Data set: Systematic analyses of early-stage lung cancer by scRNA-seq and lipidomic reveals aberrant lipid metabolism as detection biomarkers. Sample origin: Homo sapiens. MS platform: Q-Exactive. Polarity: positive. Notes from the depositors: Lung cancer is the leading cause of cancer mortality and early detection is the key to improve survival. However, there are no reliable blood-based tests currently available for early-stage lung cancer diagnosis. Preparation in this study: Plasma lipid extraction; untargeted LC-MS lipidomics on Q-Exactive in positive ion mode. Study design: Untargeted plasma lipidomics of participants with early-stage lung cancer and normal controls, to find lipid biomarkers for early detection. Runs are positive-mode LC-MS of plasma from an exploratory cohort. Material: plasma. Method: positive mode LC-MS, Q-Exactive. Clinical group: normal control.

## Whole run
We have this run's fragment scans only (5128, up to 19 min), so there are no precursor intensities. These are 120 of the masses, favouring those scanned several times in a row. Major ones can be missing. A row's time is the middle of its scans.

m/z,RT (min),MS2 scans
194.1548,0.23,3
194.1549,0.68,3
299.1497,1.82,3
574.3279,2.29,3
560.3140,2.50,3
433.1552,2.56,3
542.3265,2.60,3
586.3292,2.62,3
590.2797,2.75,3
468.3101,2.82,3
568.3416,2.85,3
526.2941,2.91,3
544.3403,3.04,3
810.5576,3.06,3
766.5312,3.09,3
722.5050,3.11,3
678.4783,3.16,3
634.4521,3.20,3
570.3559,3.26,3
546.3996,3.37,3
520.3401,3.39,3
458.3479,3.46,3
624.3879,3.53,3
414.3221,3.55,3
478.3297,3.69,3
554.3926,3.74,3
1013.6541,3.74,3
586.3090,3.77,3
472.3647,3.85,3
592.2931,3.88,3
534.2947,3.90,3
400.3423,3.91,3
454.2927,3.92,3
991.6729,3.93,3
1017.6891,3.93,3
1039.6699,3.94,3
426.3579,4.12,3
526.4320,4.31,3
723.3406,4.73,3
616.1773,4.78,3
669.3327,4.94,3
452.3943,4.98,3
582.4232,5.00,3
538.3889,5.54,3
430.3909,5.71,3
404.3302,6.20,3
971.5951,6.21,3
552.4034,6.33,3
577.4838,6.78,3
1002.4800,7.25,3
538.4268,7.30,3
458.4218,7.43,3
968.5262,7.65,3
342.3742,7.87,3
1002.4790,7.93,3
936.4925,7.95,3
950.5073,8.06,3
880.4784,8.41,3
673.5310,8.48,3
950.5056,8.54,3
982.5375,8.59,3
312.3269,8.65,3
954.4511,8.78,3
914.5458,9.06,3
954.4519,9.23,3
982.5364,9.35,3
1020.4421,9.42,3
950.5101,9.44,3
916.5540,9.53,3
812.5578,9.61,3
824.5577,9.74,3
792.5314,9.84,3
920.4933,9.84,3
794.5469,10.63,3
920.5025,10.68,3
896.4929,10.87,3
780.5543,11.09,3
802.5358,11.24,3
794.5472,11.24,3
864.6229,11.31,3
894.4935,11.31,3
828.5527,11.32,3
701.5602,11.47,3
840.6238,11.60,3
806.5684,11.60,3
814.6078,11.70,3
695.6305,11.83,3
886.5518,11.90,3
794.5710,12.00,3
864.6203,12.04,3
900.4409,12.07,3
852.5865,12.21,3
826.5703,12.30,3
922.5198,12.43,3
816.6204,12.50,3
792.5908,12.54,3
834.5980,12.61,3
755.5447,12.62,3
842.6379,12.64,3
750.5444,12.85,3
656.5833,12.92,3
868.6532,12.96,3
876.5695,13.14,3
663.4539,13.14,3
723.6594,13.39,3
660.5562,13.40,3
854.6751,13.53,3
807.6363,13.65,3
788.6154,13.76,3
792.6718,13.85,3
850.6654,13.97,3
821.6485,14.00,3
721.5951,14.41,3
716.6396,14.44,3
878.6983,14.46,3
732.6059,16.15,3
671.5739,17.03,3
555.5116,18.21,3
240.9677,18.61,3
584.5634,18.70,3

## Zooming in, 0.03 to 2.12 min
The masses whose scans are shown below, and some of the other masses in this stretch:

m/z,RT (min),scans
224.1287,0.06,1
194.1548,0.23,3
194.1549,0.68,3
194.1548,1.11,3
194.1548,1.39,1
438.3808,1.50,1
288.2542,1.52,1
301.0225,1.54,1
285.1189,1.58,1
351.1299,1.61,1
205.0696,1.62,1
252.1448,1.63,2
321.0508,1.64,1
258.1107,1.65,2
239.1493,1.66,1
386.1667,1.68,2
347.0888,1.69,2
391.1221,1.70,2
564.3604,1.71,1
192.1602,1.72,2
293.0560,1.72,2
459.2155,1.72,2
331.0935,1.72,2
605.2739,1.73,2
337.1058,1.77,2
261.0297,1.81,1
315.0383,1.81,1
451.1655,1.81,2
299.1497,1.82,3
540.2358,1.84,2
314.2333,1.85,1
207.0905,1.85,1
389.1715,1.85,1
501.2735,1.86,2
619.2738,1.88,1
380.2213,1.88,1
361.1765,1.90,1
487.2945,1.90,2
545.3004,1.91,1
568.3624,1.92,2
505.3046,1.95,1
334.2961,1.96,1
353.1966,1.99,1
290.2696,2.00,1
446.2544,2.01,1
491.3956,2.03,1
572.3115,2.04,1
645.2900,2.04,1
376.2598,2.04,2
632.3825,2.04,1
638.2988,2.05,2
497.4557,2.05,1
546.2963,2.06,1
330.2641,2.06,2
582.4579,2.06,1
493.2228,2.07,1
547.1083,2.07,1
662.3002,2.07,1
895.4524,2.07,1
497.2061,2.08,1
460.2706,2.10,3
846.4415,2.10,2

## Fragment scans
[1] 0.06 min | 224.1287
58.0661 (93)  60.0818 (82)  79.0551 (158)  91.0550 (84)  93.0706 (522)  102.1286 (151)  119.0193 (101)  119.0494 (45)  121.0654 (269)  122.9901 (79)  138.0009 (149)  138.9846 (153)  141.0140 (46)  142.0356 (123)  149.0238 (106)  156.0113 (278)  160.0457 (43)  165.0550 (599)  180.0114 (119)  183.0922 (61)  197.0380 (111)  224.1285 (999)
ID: Best ion formula, uncertain: C12H18NO3+. (p = 0.72).
Peak formulas, by exact mass: 224.1285 = C12H18NO3+ (precursor) | 165.0550 = C9H9O3+ | 121.0654 = C8H9O+ | 119.0494 = C8H7O+ | 93.0706 = C7H9+ | 91.0550 = C7H7+ | 79.0551 = C6H7+ | 60.0818 = C3H10N+ | 58.0661 = C3H8N+

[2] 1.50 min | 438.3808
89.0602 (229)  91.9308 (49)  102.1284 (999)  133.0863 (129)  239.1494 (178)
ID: Best ion formula, uncertain: C23H52NO6+. (p = 0.76).
Peak formulas, by exact mass: 239.1494 = C10H23O6+

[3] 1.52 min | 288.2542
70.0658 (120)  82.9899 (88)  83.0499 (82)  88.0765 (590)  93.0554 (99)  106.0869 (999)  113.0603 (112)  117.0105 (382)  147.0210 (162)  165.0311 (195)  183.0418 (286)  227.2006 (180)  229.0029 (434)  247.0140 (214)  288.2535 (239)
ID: Tentatively Lauryl diethanolamide, CCCCCCCCCCCC(=O)N(CCO)CCO or a related isomer (C16H33NO3, [M+H]+). (p = 0.57). Likely class: Fatty Acyls.
Peak formulas, by exact mass: 288.2535 = C16H34NO3+ (precursor) | 227.2006 = C14H27O2+ | 113.0603 = C6H9O2+ | 106.0869 = C4H12NO2+ | 93.0554 = C3H9O3+ | 88.0765 = C4H10NO+ | 83.0499 = C5H7O+ | 70.0658 = C4H8N+

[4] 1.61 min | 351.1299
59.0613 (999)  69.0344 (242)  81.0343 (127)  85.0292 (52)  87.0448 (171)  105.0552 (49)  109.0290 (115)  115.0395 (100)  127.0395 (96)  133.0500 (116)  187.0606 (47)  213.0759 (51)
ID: Best ion formula, uncertain: C14H23O10+. This ion alone may not settle the call. Some main peaks are unassigned, so the spectrum may be mixed.

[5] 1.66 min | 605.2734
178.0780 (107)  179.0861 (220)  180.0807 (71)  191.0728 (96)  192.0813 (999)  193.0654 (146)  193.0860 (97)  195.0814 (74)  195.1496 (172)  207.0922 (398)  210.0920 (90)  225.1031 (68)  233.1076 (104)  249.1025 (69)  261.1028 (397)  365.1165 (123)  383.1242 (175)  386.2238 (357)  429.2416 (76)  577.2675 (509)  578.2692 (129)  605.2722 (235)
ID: Tentatively CCCCC1=NC2(CCCC2)C(=O)N1Cc1ccc(-c2ccccc2-c2nnn(C3OC(C(=O)O)C(O)C(O)C3O)n2)cc1 (C31H36N6O7, [M+H]+). (p = 0.68).
Peak formulas, by exact mass: 605.2722 = C31H37N6O7+ (precursor) | 261.1028 = C17H13N2O+ | 233.1076 = C16H13N2+ | 225.1031 = C14H13N2O+ | 210.0920 = C14H12NO+ | 207.0922 = C14H11N2+ | 195.1496 = C11H19N2O+ | 195.0814 = C14H11O+ | 193.0654 = C14H9O+ | 192.0813 = C14H10N+ | 191.0728 = C11H11O3+ | 180.0807 = C13H10N+ | 179.0861 = C14H11+
Structure candidates for C31H36N6O7 [M+H]+, most likely first: 0.68 CCCCC1=NC2(CCCC2)C(=O)N1Cc1ccc(-c2ccccc2-c2nnn(C3OC(C(=O)O)C(O)C(O)C3O)n2)cc1 | 0.32 something else

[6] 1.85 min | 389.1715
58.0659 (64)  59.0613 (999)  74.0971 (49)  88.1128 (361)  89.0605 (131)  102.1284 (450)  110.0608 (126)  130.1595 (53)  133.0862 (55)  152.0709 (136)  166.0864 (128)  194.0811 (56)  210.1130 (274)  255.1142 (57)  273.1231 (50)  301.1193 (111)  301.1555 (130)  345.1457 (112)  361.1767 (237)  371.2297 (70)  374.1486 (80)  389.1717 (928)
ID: Precursor loses CO to 361.1767. Candidate ion formulas, none certain: C20H25N2O6+, score 0.89. If right, neutral C20H24N2O6, [M+H]+. Assuming C20H25N2O6+: peaks explained: 361.1767 C19H25N2O5+, 345.1457 C18H21N2O5+, 301.1555 C17H21N2O3+, 301.1193 C16H17N2O4+, 273.1231 C15H17N2O3+, 255.1142 C15H15N2O2+, 210.1130 C11H16NO3+, 194.0811 C10H12NO3+, 166.0864 C9H12NO2+, 152.0709 C8H10NO2+, 133.0862 C6H13O3+, 110.0608 C6H8NO+, 102.1284 C6H16N+, 89.0605 C4H9O2+, 88.1128 C5H14N+, 74.0971 C4H12N+, 59.0613 C2H7N2+, 58.0659 C3H8N+.

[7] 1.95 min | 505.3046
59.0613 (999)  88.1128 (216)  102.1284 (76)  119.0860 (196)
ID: By mass alone: 119.0860 C9H11+, 102.1284 C6H16N+, 88.1128 C5H14N+, 59.0613 C2H7N2+.

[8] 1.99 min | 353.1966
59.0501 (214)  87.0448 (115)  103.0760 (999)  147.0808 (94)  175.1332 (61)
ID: Candidate ion formulas, none certain: C19H29O6+, score 0.65. If right, neutral C19H28O6, [M+H]+. Assuming C19H29O6+: peaks explained: 175.1332 C9H19O3+, 147.0808 C10H11O+, 103.0760 C5H11O2+, 87.0448 C4H7O2+, 59.0501 C3H7O+.

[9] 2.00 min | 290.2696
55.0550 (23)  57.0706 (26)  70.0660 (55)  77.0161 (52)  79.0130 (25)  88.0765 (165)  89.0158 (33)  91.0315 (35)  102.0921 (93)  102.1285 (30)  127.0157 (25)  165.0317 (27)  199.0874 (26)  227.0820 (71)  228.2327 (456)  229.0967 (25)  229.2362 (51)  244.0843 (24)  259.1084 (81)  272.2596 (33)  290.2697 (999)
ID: [M+H]+ of C16H35NO3; probably 2-[decyl-[2-(2-hydroxyethoxy)ethyl]amino]ethanol, CCCCCCCCCCN(CCO)CCOCCO or a near isomer. (p = 0.72).
Peak formulas, by exact mass: 290.2697 = C16H36NO3+ (precursor) | 272.2596 = C16H34NO2+ | 228.2327 = C14H30NO+ | 102.1285 = C6H16N+ | 102.0921 = C5H12NO+ | 88.0765 = C4H10NO+ | 70.0660 = C4H8N+ | 57.0706 = C4H9+ | 55.0550 = C4H7+

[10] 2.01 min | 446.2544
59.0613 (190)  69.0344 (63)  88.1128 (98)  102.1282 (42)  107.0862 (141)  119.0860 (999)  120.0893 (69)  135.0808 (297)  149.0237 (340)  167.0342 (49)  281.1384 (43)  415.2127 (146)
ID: Ion C25H36NO6+, likely [M+NH4]+ of C25H32O6; structure open. A better scan would help confirm this. (p = 0.83).
Peak formulas, by exact mass: 415.2127 = C24H31O6+ | 281.1384 = C15H21O5+ | 167.0342 = C8H7O4+ | 149.0237 = C8H5O3+ | 135.0808 = C9H11O+ | 119.0860 = C9H11+ | 107.0862 = C8H11+ | 69.0344 = C4H5O+
Structure candidates for C25H32O6 [M+NH4]+, most likely first: 0.12 Cc1ccc(C2OC(C(O)CO)C3OC(c4ccc(C)c(C)c4)OC(C)C3O2)cc1C | 0.08 Cc1ccc(C2OC3COC(c4ccc(C(C)C)cc4)OC3C(C(O)CO)O2)cc1C | 0.05 Cc1ccc(C2OCC3OC(c4ccc(C(C)C)cc4)OC(C(O)CO)C3O2)cc1C | 0.75 something else

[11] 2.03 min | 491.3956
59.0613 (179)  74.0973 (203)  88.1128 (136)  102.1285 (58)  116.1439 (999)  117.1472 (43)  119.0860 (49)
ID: By mass alone: 116.1439 C7H18N+, 102.1285 C6H16N+, 88.1128 C5H14N+, 74.0973 C4H12N+, 59.0613 C2H7N2+. Candidate ion formulas, none certain: C28H51N4O3+, score 0.41.

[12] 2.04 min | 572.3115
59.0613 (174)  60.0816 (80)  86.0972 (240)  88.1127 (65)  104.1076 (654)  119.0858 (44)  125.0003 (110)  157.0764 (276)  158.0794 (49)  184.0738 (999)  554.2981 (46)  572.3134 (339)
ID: By mass alone: 104.1076 C5H14NO+, 88.1127 C5H14N+, 86.0972 C5H12N+, 60.0816 C3H10N+, 59.0613 C2H7N2+. Candidate ion formulas, none certain: C34H42N3O5+, score 0.25.

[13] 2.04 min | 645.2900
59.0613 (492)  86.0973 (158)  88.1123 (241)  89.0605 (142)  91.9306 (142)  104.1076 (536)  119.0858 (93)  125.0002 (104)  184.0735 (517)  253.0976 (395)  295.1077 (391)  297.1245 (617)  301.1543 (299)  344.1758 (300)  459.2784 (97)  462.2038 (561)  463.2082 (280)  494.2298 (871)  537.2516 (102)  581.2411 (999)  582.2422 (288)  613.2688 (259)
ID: Precursor loses CH4O to 613.2688. By mass alone: 104.1076 C5H14NO+, 89.0605 C4H9O2+, 88.1123 C5H14N+, 86.0973 C5H12N+, 59.0613 C2H7N2+.

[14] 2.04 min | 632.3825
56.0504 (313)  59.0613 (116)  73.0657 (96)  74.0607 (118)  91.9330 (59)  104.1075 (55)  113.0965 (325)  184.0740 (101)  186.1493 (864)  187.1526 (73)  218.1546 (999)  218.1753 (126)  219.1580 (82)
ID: By mass alone: 104.1075 C5H14NO+, 74.0607 C3H8NO+, 59.0613 C2H7N2+, 56.0504 C3H6N+.

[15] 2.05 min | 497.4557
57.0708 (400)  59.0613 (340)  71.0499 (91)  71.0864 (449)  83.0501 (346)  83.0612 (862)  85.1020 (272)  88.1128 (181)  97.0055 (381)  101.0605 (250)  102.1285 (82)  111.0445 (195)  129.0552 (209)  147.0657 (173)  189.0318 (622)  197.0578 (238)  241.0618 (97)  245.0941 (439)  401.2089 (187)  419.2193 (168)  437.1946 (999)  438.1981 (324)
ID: Ion formula C31H61O4+; adduct and structure open. A better scan would help confirm this.

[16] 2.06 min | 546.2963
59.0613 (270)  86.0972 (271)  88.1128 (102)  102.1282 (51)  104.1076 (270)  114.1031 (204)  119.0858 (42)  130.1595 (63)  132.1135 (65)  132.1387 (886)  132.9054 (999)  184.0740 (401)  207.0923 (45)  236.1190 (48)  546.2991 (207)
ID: By mass alone: 132.1387 C7H18NO+, 132.1135 C5H14N3O+, 130.1595 C8H20N+, 104.1076 C5H14NO+, 102.1282 C6H16N+, 88.1128 C5H14N+, 86.0972 C5H12N+, 59.0613 C2H7N2+.

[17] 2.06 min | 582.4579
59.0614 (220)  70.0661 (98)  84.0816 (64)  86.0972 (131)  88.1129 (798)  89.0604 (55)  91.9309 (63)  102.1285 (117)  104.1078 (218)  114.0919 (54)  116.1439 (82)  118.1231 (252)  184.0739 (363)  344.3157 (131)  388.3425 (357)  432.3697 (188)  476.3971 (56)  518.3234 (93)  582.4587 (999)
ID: By mass alone: 118.1231 C6H16NO+, 116.1439 C7H18N+, 104.1078 C5H14NO+, 102.1285 C6H16N+, 89.0604 C4H9O2+, 88.1129 C5H14N+, 86.0972 C5H12N+, 84.0816 C5H10N+, 70.0661 C4H8N+, 59.0614 C2H7N2+.

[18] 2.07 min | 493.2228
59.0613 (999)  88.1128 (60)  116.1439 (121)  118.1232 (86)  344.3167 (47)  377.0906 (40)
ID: By mass alone: 118.1232 C6H16NO+, 116.1439 C7H18N+, 88.1128 C5H14N+, 59.0613 C2H7N2+.

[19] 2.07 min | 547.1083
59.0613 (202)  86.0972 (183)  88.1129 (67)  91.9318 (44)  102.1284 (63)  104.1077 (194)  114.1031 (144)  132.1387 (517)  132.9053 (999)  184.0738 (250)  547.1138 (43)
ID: By mass alone: 132.1387 C7H18NO+, 104.1077 C5H14NO+, 102.1284 C6H16N+, 88.1129 C5H14N+, 86.0972 C5H12N+, 59.0613 C2H7N2+.

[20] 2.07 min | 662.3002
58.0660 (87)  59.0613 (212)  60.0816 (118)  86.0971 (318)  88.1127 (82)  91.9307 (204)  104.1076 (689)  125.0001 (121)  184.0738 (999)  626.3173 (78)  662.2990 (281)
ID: By mass alone: 104.1076 C5H14NO+, 88.1127 C5H14N+, 86.0971 C5H12N+, 60.0816 C3H10N+, 59.0613 C2H7N2+, 58.0660 C3H8N+.

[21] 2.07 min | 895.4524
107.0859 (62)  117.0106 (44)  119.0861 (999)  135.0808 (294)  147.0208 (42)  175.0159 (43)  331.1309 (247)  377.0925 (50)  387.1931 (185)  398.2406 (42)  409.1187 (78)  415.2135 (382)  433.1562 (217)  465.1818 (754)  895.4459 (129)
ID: By mass alone: 119.0861 C9H11+, 107.0859 C8H11+.

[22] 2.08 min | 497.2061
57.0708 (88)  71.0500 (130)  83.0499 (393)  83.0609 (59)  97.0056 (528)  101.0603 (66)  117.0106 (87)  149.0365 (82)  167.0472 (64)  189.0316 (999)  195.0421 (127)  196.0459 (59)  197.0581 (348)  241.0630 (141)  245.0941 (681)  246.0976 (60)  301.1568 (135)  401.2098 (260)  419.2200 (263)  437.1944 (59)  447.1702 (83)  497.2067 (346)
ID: Likely calcium adduct ion: CaC18H39N3O8S+. (p = 0.51)

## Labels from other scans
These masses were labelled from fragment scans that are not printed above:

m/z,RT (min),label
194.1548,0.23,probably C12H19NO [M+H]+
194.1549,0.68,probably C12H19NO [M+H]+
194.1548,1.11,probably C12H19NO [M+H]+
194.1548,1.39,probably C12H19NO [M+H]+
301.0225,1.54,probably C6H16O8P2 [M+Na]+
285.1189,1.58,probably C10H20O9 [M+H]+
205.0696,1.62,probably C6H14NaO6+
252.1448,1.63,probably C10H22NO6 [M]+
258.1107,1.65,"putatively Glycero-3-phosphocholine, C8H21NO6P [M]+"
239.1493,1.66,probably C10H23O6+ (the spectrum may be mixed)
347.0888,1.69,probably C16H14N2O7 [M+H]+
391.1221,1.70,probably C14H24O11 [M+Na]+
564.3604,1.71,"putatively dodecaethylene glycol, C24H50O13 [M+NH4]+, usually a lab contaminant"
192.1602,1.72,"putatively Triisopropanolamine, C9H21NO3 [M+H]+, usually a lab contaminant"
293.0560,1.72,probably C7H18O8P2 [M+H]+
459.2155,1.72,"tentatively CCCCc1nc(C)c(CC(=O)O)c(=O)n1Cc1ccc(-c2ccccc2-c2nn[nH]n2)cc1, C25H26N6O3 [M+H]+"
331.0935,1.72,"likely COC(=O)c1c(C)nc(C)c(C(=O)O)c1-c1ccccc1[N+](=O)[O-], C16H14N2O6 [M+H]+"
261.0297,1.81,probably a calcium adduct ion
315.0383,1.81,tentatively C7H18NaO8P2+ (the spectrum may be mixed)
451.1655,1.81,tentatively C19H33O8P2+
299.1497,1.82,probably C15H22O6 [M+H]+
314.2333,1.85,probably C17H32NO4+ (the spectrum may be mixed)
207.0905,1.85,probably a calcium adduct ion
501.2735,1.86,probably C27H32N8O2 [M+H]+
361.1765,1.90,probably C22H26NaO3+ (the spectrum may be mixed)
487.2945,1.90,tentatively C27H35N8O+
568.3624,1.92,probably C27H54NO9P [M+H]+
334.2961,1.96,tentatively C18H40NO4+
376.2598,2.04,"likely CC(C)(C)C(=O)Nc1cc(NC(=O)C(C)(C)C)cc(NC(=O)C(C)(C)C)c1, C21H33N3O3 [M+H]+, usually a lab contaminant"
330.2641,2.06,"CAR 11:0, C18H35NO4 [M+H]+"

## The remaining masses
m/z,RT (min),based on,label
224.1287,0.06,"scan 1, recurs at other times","tentatively C12H18NO3+ (perhaps background, or a peak's tail)"
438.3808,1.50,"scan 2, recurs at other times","tentatively C23H52NO6+ (perhaps background, or a peak's tail)"
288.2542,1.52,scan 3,"tentatively Lauryl diethanolamide or an isomer, C16H33NO3 [M+H]+, usually a lab contaminant"
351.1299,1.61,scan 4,tentatively C14H23O10+ (the spectrum may be mixed)
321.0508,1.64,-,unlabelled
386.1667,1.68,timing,probably [M+NH4]+ of the molecule that gives 391.1221 (C14H24O11)
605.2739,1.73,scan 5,"tentatively CCCCC1=NC2(CCCC2)C(=O)N1Cc1ccc(-c2ccccc2-c2nnn(C3OC(C(=O)O)C(O)C(O)C3O)n2)cc1, C31H36N6O7 [M+H]+"
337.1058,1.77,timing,probably [M+K]+ of the molecule that gives 299.1497 (C15H22O6)
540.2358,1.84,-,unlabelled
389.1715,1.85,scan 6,unlabelled
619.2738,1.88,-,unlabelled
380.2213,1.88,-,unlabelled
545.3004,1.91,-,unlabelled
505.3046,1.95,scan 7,unlabelled
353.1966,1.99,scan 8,unlabelled
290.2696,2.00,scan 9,"likely 2-[decyl-[2-(2-hydroxyethoxy)ethyl]amino]ethanol or an isomer, C16H35NO3 [M+H]+, usually a lab contaminant"
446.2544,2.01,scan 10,probably C25H32O6 [M+NH4]+
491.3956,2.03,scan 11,unlabelled
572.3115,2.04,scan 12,unlabelled
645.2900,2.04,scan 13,unlabelled
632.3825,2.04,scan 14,unlabelled
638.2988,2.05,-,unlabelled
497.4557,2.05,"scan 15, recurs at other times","probably C31H61O4+ (perhaps background, or a peak's tail)"
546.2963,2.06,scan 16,unlabelled
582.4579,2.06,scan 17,unlabelled
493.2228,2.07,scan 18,unlabelled
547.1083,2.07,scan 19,unlabelled
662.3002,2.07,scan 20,unlabelled
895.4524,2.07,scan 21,unlabelled
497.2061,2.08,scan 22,probably a calcium adduct ion
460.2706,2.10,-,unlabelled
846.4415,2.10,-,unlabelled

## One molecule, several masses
- At 1.70 min, 2 masses probably come from one molecule, C14H24O11: 391.1221 [M+Na]+ and 386.1667 [M+NH4]+.
- At 1.82 min, 2 masses probably come from one molecule, C15H22O6: 299.1497 [M+H]+ and 337.1058 [M+K]+.